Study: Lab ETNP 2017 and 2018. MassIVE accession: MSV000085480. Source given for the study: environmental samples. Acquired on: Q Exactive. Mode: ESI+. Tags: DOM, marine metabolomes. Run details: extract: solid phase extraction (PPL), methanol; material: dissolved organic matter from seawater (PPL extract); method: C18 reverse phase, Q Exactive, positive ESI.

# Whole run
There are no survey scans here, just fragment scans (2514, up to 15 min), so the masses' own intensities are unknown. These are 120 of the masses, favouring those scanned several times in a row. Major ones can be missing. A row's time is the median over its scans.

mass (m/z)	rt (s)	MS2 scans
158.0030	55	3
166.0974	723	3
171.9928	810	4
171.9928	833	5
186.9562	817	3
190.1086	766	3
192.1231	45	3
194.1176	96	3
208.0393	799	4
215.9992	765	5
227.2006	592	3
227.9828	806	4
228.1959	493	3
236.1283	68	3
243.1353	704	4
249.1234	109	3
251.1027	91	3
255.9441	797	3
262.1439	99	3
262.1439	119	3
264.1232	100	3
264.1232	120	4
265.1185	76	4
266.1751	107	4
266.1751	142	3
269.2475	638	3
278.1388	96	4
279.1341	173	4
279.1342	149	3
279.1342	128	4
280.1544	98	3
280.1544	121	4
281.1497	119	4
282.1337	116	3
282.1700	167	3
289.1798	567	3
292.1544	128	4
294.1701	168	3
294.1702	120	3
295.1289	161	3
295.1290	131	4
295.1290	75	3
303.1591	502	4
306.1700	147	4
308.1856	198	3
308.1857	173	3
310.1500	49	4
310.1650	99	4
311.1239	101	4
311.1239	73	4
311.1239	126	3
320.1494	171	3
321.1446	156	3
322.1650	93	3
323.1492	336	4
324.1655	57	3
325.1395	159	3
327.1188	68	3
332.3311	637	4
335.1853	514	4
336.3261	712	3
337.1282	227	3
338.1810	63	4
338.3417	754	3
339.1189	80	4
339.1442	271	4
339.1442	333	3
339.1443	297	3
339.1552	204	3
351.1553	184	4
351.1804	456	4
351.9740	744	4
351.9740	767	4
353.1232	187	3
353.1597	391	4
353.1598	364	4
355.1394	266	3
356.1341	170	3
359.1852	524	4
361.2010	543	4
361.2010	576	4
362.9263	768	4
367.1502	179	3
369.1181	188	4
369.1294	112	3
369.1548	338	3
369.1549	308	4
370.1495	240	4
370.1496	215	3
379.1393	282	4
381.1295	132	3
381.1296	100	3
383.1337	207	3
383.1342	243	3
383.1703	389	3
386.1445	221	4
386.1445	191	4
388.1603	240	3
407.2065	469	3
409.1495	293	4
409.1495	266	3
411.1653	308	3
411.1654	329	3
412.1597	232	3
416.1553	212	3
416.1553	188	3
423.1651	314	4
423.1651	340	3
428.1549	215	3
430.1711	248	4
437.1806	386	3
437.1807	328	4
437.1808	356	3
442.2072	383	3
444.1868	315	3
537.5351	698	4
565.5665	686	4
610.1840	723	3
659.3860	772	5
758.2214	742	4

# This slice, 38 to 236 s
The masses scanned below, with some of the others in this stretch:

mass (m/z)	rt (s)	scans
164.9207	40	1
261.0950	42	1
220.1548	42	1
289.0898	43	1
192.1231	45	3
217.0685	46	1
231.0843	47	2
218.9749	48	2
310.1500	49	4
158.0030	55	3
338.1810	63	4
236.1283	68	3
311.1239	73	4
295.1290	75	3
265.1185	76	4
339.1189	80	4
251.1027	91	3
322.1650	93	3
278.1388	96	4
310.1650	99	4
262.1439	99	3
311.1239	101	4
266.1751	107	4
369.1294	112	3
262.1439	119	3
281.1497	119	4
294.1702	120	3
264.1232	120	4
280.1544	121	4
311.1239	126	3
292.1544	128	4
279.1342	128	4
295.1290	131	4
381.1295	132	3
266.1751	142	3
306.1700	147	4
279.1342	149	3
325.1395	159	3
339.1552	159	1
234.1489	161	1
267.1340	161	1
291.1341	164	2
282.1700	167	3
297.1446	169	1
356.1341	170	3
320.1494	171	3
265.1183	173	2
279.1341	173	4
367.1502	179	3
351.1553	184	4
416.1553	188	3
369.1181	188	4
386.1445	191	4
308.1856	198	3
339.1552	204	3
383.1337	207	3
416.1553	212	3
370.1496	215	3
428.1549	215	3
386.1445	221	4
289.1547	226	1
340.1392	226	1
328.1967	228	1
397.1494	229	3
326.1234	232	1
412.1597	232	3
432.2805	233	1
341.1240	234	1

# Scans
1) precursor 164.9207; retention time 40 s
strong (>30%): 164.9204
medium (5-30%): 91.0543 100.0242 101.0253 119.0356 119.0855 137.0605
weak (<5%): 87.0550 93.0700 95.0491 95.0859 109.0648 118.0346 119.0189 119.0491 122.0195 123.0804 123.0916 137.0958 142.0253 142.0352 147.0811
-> No confident formula. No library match.

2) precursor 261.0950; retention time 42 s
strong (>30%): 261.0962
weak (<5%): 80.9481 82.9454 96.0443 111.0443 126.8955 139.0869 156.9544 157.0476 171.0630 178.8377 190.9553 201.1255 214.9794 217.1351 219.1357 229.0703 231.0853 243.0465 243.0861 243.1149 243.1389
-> Neutral losses: CH2O to 231.0853. Fragments with one fitting formula: 139.0869 C7H11N2O+, 111.0443 C6H7O2+, 96.0443 C5H6NO+. No confident formula. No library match.

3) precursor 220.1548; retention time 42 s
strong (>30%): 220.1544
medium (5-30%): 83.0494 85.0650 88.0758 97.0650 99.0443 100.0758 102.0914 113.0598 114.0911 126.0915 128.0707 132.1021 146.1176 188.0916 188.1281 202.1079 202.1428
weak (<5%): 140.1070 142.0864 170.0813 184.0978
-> C10H22NO4+; most likely C10H21NO4 as [M+H]+. No structure assigned.
Peak assignments: 83.0494 = C5H7O+ | 85.0650 = C5H9O+ loss of C5H13NO3 | 88.0758 = C4H10NO+ loss of C6H12O3 | 97.0650 = C6H9O+ | 99.0443 = C5H7O2+ | 100.0758 = C5H10NO+ loss of C5H12O3 | 102.0914 = C5H12NO+ loss of C5H10O3 | 113.0598 = C6H9O2+ | 114.0911 = C6H12NO+ loss of C4H10O3 | 126.0915 = C7H12NO+ | 132.1021 = C6H14NO2+ loss of C4H8O2 | 140.1070 = C8H14NO+ | 142.0864 = C7H12NO2+ | 146.1176 = C7H16NO2+ loss of C3H6O2 | 188.1281 = C9H18NO3+ loss of CH4O | 220.1544 = precursor

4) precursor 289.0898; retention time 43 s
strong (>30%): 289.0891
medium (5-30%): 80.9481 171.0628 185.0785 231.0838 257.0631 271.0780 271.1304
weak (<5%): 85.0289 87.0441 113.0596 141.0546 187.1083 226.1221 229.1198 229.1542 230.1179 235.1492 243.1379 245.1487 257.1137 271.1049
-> Neutral losses: CH4O to 257.0631. Fragments with one fitting formula: 113.0596 C6H9O2+, 87.0441 C4H7O2+, 85.0289 C4H5O2+. No confident formula. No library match.

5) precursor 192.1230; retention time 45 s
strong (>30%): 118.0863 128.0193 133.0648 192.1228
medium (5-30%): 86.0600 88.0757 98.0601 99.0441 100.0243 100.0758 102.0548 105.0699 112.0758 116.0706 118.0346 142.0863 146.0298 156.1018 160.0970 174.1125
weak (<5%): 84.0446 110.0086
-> Tentative composition C8H18NO4+.
Peak assignments: 84.0446 = C4H6NO+ | 86.0600 = C4H8NO+ loss of C4H10O3 | 88.0757 = C4H10NO+ loss of C4H8O3 | 98.0601 = C5H8NO+ | 99.0441 = C5H7O2+ | 100.0758 = C5H10NO+ loss of C3H8O3 | 102.0548 = C4H8NO2+ loss of C4H10O2 | 112.0758 = C6H10NO+ | 116.0706 = C5H10NO2+ loss of C3H8O2 | 118.0863 = C5H12NO2+ loss of C3H6O2 | 142.0863 = C7H12NO2+ | 156.1018 = C8H14NO2+ loss of 2 H2O | 160.0970 = C7H14NO3+ loss of CH4O | 174.1125 = C8H16NO3+ loss of H2O | 192.1228 = precursor

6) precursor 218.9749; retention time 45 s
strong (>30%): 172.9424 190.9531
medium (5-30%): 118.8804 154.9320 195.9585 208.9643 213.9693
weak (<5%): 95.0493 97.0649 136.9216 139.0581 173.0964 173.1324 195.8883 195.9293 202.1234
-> Reads as inorganic or metal-containing ion.

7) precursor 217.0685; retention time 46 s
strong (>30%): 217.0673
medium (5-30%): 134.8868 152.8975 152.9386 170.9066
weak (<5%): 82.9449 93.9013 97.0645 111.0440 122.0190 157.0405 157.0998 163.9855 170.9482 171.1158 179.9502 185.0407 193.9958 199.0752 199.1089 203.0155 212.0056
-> Tentative composition C7H14NaO6+. This scan alone may not settle the call.

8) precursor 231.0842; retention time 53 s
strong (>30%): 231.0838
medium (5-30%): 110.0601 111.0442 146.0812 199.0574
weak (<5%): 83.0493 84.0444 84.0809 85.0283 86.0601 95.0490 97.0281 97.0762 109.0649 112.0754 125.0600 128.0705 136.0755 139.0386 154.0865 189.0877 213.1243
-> Neutral losses: CH4O to 199.0574. Fragments with one fitting formula: 154.0865 C8H12NO2+, 139.0386 C7H7O3+, 136.0755 C8H10NO+, 128.0705 C6H10NO2+, 112.0754 C6H10NO+, 110.0601 C6H8NO+, 97.0762 C5H9N2+, 97.0281 C5H5O2+, 95.0490 C6H7O+, 86.0601 C4H8NO+, 84.0809 C5H10N+, 84.0444 C4H6NO+. No confident formula. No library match.

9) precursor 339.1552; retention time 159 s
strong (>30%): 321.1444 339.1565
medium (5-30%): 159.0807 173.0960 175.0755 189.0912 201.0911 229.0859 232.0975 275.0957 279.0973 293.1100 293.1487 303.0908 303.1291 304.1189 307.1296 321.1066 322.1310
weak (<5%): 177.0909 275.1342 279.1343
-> The ion is C16H23N2O6+.
Structure candidates for C16H22N2O6 [M+H]+, most likely first: Pyriferine b, C=C1CCC(OC)C(=O)C1=C(O)C1(C)NC(=O)CCC(N)C(=O)O1: 0.13 | other: 0.87
Peak assignments: 159.0807 = C11H11O+ loss of C5H12N2O5 | 173.0960 = C12H13O+ loss of C4H10N2O5 | 175.0755 = C11H11O2+ loss of C5H12N2O4 | 177.0909 = C11H13O2+ loss of C5H10N2O4 | 189.0912 = C12H13O2+ loss of C4H10N2O4 | 201.0911 = C13H13O2+ loss of C3H10N2O4 | 229.0859 = C14H13O3+ | 232.0975 = C13H14NO3+ loss of C3H9NO3 | 279.0973 = C13H15N2O5+ loss of C3H8O | 279.1343 = C14H19N2O4+ loss of C2H4O2 | 304.1189 = C16H18NO5+ loss of H2O + NH3 | 307.1296 = C15H19N2O5+ loss of CH4O | 321.1444 = C16H21N2O5+ loss of H2O | 339.1565 = precursor

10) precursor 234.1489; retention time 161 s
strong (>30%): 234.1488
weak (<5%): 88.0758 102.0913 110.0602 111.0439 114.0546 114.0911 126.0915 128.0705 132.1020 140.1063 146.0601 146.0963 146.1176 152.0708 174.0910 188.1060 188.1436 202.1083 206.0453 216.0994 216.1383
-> The ion is C14H20NO2+.
Peak assignments: 88.0758 = C4H10NO+ loss of C10H10O | 102.0913 = C5H12NO+ loss of C9H8O | 110.0602 = C6H8NO+ loss of C8H12O | 111.0439 = C6H7O2+ loss of C8H13N | 114.0546 = C5H8NO2+ loss of C9H12 | 114.0911 = C6H12NO+ loss of C8H8O | 126.0915 = C7H12NO+ loss of C7H8O | 128.0705 = C6H10NO2+ loss of C8H10 | 132.1020 = C6H14NO2+ loss of C8H6 | 140.1063 = C8H14NO+ loss of C6H6O | 146.0601 = C9H8NO+ loss of C5H12O | 146.0963 = C10H12N+ loss of C4H8O2 | 146.1176 = C7H16NO2+ loss of C7H4 | 152.0708 = C8H10NO2+ loss of C6H10 | 174.0910 = C11H12NO+ loss of C3H8O | 188.1436 = C13H18N+ loss of CH2O2 | 216.1383 = C14H18NO+ loss of H2O | 234.1488 = precursor

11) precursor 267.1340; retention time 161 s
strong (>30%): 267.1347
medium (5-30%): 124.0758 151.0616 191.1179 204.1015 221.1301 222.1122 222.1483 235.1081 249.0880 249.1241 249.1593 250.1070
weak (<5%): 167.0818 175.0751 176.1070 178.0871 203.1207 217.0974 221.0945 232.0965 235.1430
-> C13H19N2O4+; most likely C13H18N2O4 as [M+H]+. No structure assigned.
Peak assignments: 124.0758 = C7H10NO+ loss of C6H9NO3 | 167.0818 = C8H11N2O2+ loss of C5H8O2 | 175.0751 = C11H11O2+ loss of C2H8N2O2 | 176.1070 = C11H14NO+ loss of C2H5NO3 | 178.0871 = C10H12NO2+ loss of C3H7NO2 | 191.1179 = C11H15N2O+ loss of C2H4O3 | 204.1015 = C12H14NO2+ loss of CH5NO2 | 217.0974 = C12H13N2O2+ | 222.1122 = C12H16NO3+ loss of CH3NO | 232.0965 = C13H14NO3+ loss of H2O + NH3 | 235.1081 = C12H15N2O3+ loss of CH4O | 249.1241 = C13H17N2O3+ loss of H2O | 250.1070 = C13H16NO4+ loss of NH3 | 267.1347 = precursor

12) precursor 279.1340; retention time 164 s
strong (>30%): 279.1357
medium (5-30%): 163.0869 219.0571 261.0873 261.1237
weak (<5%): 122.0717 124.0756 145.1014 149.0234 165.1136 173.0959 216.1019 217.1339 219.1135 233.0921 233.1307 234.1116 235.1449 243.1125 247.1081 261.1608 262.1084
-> The ion is C14H19N2O4+.
Peak assignments: 124.0756 = C7H10NO+ loss of C7H9NO3 | 145.1014 = C11H13+ loss of C3H6N2O4 | 149.0234 = C8H5O3+ loss of C6H14N2O | 163.0869 = C9H11N2O+ loss of C5H8O3 | 173.0959 = C12H13O+ loss of C2H6N2O3 | 216.1019 = C13H14NO2+ loss of CH5NO2 | 217.1339 = C13H17N2O+ loss of CH2O3 | 219.1135 = C12H15N2O2+ loss of C2H4O2 | 233.0921 = C12H13N2O3+ loss of C2H6O | 234.1116 = C13H16NO3+ loss of CH3NO | 235.1449 = C13H19N2O2+ loss of CO2 | 243.1125 = C14H15N2O2+ loss of 2 H2O | 247.1081 = C13H15N2O3+ loss of CH4O | 261.1237 = C14H17N2O3+ loss of H2O | 262.1084 = C14H16NO4+ loss of NH3 | 279.1357 = precursor

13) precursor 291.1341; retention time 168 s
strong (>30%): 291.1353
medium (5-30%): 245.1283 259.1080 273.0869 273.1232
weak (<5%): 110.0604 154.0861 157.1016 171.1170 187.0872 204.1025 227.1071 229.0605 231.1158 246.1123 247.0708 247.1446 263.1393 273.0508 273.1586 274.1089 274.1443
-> The ion is C15H19N2O4+.
Peak assignments: 110.0604 = C6H8NO+ loss of C9H11NO3 | 154.0861 = C8H12NO2+ loss of C7H7NO2 | 157.1016 = C12H13+ loss of C3H6N2O4 | 171.1170 = C13H15+ loss of C2H4N2O4 | 187.0872 = C11H11N2O+ loss of C4H8O3 | 204.1025 = C12H14NO2+ loss of C3H5NO2 | 229.0605 = C12H9N2O3+ | 245.1283 = C14H17N2O2+ loss of CH2O2 | 246.1123 = C14H16NO3+ loss of CH3NO | 247.0708 = C12H11N2O4+ loss of C3H8 | 247.1446 = C14H19N2O2+ loss of CO2 | 259.1080 = C14H15N2O3+ loss of CH4O | 263.1393 = C14H19N2O3+ loss of CO | 273.1232 = C15H17N2O3+ loss of H2O | 291.1353 = precursor

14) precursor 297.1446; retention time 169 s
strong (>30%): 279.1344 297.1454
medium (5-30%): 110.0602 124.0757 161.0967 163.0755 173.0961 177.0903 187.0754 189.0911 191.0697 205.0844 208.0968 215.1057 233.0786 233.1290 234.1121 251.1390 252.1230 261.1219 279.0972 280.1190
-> The ion is C14H21N2O5+.
Peak assignments: 110.0602 = C6H8NO+ loss of C8H13NO4 | 124.0757 = C7H10NO+ loss of C7H11NO4 | 161.0967 = C11H13O+ loss of C3H8N2O4 | 163.0755 = C10H11O2+ loss of C4H10N2O3 | 173.0961 = C12H13O+ loss of C2H8N2O4 | 177.0903 = C11H13O2+ loss of C3H8N2O3 | 187.0754 = C12H11O2+ | 189.0911 = C12H13O2+ loss of C2H8N2O3 | 191.0697 = C11H11O3+ loss of C3H10N2O2 | 208.0968 = C11H14NO3+ loss of C3H7NO2 | 233.1290 = C13H17N2O2+ loss of CH2O2 + H2O | 234.1121 = C13H16NO3+ loss of CH5NO2 | 251.1390 = C13H19N2O3+ loss of CH2O2 | 252.1230 = C13H18NO4+ loss of CH3NO | 279.1344 = C14H19N2O4+ loss of H2O | 280.1190 = C14H18NO5+ loss of NH3 | 297.1454 = precursor

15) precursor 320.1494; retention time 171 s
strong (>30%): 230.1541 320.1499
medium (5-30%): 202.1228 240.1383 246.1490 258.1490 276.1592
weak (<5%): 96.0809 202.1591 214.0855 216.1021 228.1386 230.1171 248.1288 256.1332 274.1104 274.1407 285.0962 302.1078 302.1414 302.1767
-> C17H22NO5+; most likely C17H21NO5 as [M+H]+. No structure assigned.
Peak assignments: 202.1228 = C13H16NO+ loss of C4H6O4 | 202.1591 = C14H20N+ loss of C3H2O5 | 230.1541 = C15H20NO+ loss of C2H2O4 | 240.1383 = C16H18NO+ loss of CH4O4 | 246.1490 = C15H20NO2+ loss of C2H2O3 | 258.1490 = C16H20NO2+ loss of CH2O3 | 276.1592 = C16H22NO3+ loss of CO2 | 320.1499 = precursor

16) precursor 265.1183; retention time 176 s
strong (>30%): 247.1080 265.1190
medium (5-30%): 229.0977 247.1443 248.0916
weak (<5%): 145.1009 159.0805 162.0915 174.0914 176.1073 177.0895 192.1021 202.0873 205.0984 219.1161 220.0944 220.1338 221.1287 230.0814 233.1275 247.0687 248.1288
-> The ion is C13H17N2O4+.
Peak assignments: 159.0805 = C11H11O+ loss of C2H6N2O3 | 162.0915 = C10H12NO+ loss of C3H5NO3 | 174.0914 = C11H12NO+ loss of C2H5NO3 | 176.1073 = C11H14NO+ loss of C2H3NO3 | 192.1021 = C11H14NO2+ loss of C2H3NO2 | 202.0873 = C12H12NO2+ loss of CH5NO2 | 221.1287 = C12H17N2O2+ loss of CO2 | 229.0977 = C13H13N2O2+ loss of 2 H2O | 230.0814 = C13H12NO3+ loss of H2O + NH3 | 247.1080 = C13H15N2O3+ loss of H2O | 248.0916 = C13H14NO4+ loss of NH3 | 265.1190 = precursor

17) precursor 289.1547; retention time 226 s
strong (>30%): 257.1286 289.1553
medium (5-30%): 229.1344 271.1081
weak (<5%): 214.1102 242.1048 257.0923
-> [M+H]+ of C16H20N2O3; best candidate, uncertain: COC(=O)c1ccc(C)cc1C1=NC(C)(C(C)C)C(=O)N1.
Structure candidates for C16H20N2O3 [M+H]+, most likely first: COC(=O)c1ccc(C)cc1C1=NC(C)(C(C)C)C(=O)N1: 0.62 | Imazamethabenz methyl (meta), COC(=O)c1cc(C)ccc1C1=NC(C)(C(C)C)C(=O)N1: 0.16 | Rollipyrrole, C=CC1=C(C)C(=O)NC1(C=C1NC(=O)C(CC)=C1C)OC: 0.06 | CCC1=C(C)C(=O)NC1=Cc1[nH]c(C)c(C(=O)OC)c1C: 0.04 | other: 0.12
Peak assignments: 229.1344 = C14H17N2O+ loss of C2H4O2 | 257.1286 = C15H17N2O2+ loss of CH4O | 289.1553 = precursor

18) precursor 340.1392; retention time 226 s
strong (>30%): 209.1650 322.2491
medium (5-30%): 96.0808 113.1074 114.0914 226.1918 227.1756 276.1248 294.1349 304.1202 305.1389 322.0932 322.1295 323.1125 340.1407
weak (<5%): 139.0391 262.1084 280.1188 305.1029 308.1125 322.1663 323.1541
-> The ion is C16H22NO7+. This scan alone may not settle the call.

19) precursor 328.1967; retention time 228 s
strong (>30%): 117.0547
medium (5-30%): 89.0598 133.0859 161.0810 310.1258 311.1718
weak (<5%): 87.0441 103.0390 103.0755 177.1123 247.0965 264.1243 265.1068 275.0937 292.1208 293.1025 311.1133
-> [M+NH4]+ of C13H26O8; a weak lead is COC(=O)COCCOCCOCCOCCOCCO or something close to it.
Structure candidates for C13H26O8 [M+NH4]+, most likely first: COC(=O)COCCOCCOCCOCCOCCO: 0.24 | other: 0.76
Peak assignments: 89.0598 = C4H9O2+ | 117.0547 = C5H9O3+ | 133.0859 = C6H13O3+ loss of C7H17NO5 | 161.0810 = C7H13O4+ | 177.1123 = C8H17O4+ loss of C5H13NO4

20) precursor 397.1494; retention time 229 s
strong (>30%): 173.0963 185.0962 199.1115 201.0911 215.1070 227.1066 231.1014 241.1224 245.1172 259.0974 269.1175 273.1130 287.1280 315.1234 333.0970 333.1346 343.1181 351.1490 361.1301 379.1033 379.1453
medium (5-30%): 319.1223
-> Neutral losses: 3 H2O to 343.1181, CH2O2 + H2O to 333.1346. No confident formula. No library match.

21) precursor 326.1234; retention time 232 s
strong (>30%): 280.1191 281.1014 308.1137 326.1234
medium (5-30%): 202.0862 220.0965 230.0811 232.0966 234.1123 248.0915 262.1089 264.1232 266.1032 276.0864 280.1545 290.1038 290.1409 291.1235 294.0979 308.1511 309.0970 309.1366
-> C15H20NO7+; most likely C15H19NO7 as [M+H]+. No structure assigned.
Peak assignments: 202.0862 = C12H12NO2+ loss of C3H8O5 | 220.0965 = C12H14NO3+ loss of C3H6O4 | 230.0811 = C13H12NO3+ | 232.0966 = C13H14NO3+ loss of C2H6O4 | 234.1123 = C13H16NO3+ loss of C2H4O4 | 248.0915 = C13H14NO4+ loss of C2H6O3 | 264.1232 = C14H18NO4+ loss of CH2O3 | 266.1032 = C13H16NO5+ loss of C2H4O2 | 276.0864 = C14H14NO5+ | 280.1191 = C14H18NO5+ loss of CH2O2 | 281.1014 = C14H17O6+ loss of CH3NO | 294.0979 = C14H16NO6+ loss of CH4O | 308.1137 = C15H18NO6+ loss of H2O | 309.0970 = C15H17O7+ loss of NH3 | 326.1234 = precursor

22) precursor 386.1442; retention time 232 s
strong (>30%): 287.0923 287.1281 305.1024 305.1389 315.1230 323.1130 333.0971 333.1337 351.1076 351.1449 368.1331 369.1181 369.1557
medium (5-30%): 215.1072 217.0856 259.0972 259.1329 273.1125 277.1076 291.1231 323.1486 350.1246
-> The ion is C17H24NO9+.
Peak assignments: 215.1072 = C14H15O2+ loss of C3H9NO7 | 217.0856 = C13H13O3+ loss of C4H11NO6 | 259.0972 = C15H15O4+ | 259.1329 = C16H19O3+ loss of CH5NO6 | 273.1125 = C16H17O4+ | 277.1076 = C15H17O5+ loss of C2H7NO4 | 287.0923 = C16H15O5+ | 291.1231 = C16H19O5+ loss of CH5NO4 | 305.1024 = C16H17O6+ | 323.1130 = C16H19O7+ loss of CH5NO2 | 333.0971 = C17H17O7+ loss of 2 H2O + NH3 | 350.1246 = C17H20NO7+ loss of 2 H2O | 351.1076 = C17H19O8+ loss of H2O + NH3 | 368.1331 = C17H22NO8+ loss of H2O | 369.1181 = C17H21O9+ loss of NH3

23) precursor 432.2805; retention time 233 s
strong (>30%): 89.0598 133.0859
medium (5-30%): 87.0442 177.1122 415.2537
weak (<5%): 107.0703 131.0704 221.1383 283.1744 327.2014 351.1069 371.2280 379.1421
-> Likely Nonaethylene glycol, OCCOCCOCCOCCOCCOCCOCCOCCOCCO (C18H38O10, [M+NH4]+). Likely class: Organooxygen compounds.
Structure candidates for C18H38O10 [M+NH4]+, most likely first: Nonaethylene glycol, OCCOCCOCCOCCOCCOCCOCCOCCOCCO: 0.88 | other: 0.12
Peak assignments: 87.0442 = C4H7O2+ | 89.0598 = C4H9O2+ | 133.0859 = C6H13O3+ | 177.1122 = C8H17O4+ | 415.2537 = C18H39O10+ loss of NH3

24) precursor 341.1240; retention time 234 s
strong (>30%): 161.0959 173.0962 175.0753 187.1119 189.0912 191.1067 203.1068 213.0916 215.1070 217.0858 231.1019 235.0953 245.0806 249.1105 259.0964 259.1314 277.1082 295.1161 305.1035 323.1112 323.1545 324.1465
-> C16H21O8+; most likely C16H20O8 as [M+H]+. No structure assigned.
Peak assignments: 161.0959 = C11H13O+ loss of C5H8O7 | 173.0962 = C12H13O+ loss of C4H8O7 | 175.0753 = C11H11O2+ loss of C5H10O6 | 187.1119 = C13H15O+ loss of C3H6O7 | 189.0912 = C12H13O2+ loss of C4H8O6 | 191.1067 = C12H15O2+ loss of C4H6O6 | 203.1068 = C13H15O2+ loss of C3H6O6 | 213.0916 = C14H13O2+ | 215.1070 = C14H15O2+ loss of C2H6O6 | 217.0858 = C13H13O3+ loss of C3H8O5 | 231.1019 = C14H15O3+ loss of C2H6O5 | 245.0806 = C14H13O4+ | 259.0964 = C15H15O4+

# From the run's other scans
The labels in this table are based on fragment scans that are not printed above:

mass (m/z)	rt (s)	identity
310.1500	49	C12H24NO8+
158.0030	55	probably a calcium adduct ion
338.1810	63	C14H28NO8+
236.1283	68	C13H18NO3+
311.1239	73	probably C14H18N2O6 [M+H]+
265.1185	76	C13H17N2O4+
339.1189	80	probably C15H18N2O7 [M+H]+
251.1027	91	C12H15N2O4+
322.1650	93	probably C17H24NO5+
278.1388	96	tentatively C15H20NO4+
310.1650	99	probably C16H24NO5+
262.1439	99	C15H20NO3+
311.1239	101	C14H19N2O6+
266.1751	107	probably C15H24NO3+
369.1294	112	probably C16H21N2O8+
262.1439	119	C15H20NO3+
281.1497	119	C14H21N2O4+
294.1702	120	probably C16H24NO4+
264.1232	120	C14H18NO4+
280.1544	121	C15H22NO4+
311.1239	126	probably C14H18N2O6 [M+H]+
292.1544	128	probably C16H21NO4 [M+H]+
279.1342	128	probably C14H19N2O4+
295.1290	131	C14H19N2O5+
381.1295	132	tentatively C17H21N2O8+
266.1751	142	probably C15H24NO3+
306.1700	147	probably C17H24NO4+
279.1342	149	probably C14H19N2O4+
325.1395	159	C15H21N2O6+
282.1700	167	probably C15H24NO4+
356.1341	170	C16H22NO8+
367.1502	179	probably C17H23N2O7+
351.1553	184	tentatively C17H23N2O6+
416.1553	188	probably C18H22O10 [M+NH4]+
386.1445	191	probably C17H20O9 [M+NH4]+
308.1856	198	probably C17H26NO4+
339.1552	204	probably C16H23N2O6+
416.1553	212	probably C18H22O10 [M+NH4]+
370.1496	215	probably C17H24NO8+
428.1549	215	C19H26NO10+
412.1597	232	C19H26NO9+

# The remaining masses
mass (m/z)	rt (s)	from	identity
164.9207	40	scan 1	unassigned
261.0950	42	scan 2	unassigned
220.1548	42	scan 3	probably C10H21NO4 [M+H]+
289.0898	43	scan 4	unassigned
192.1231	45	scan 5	tentatively C8H18NO4+
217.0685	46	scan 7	tentatively C7H14NaO6+
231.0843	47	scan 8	unassigned
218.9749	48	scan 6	probably an inorganic or metal-containing ion
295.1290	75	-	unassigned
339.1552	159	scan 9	C16H23N2O6+
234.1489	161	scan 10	C14H20NO2+
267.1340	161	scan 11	probably C13H18N2O4 [M+H]+
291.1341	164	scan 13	C15H19N2O4+
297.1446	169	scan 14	C14H21N2O5+
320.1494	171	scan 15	probably C17H21NO5 [M+H]+
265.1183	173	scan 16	C13H17N2O4+
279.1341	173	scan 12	C14H19N2O4+
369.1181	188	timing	probably [M+H]+ of the molecule that gives 386.1445 (C17H20O9)
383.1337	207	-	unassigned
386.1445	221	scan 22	C17H24NO9+
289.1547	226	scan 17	tentatively COC(=O)c1ccc(C)cc1C1=NC(C)(C(C)C)C(=O)N1, C16H20N2O3 [M+H]+
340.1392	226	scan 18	probably C16H22NO7+
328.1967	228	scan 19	tentatively COC(=O)COCCOCCOCCOCCOCCO or an isomer, C13H26O8 [M+NH4]+, usually a lab contaminant
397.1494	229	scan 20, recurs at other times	unassigned (perhaps background, or a peak's tail)
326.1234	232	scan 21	probably C15H19NO7 [M+H]+
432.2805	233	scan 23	likely Nonaethylene glycol, C18H38O10 [M+NH4]+, usually a lab contaminant
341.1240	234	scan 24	probably C16H20O8 [M+H]+

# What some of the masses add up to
- At 191 s, 2 masses probably come from one molecule, C17H20O9: 386.1445 [M+NH4]+ and 369.1181 [M+H]+.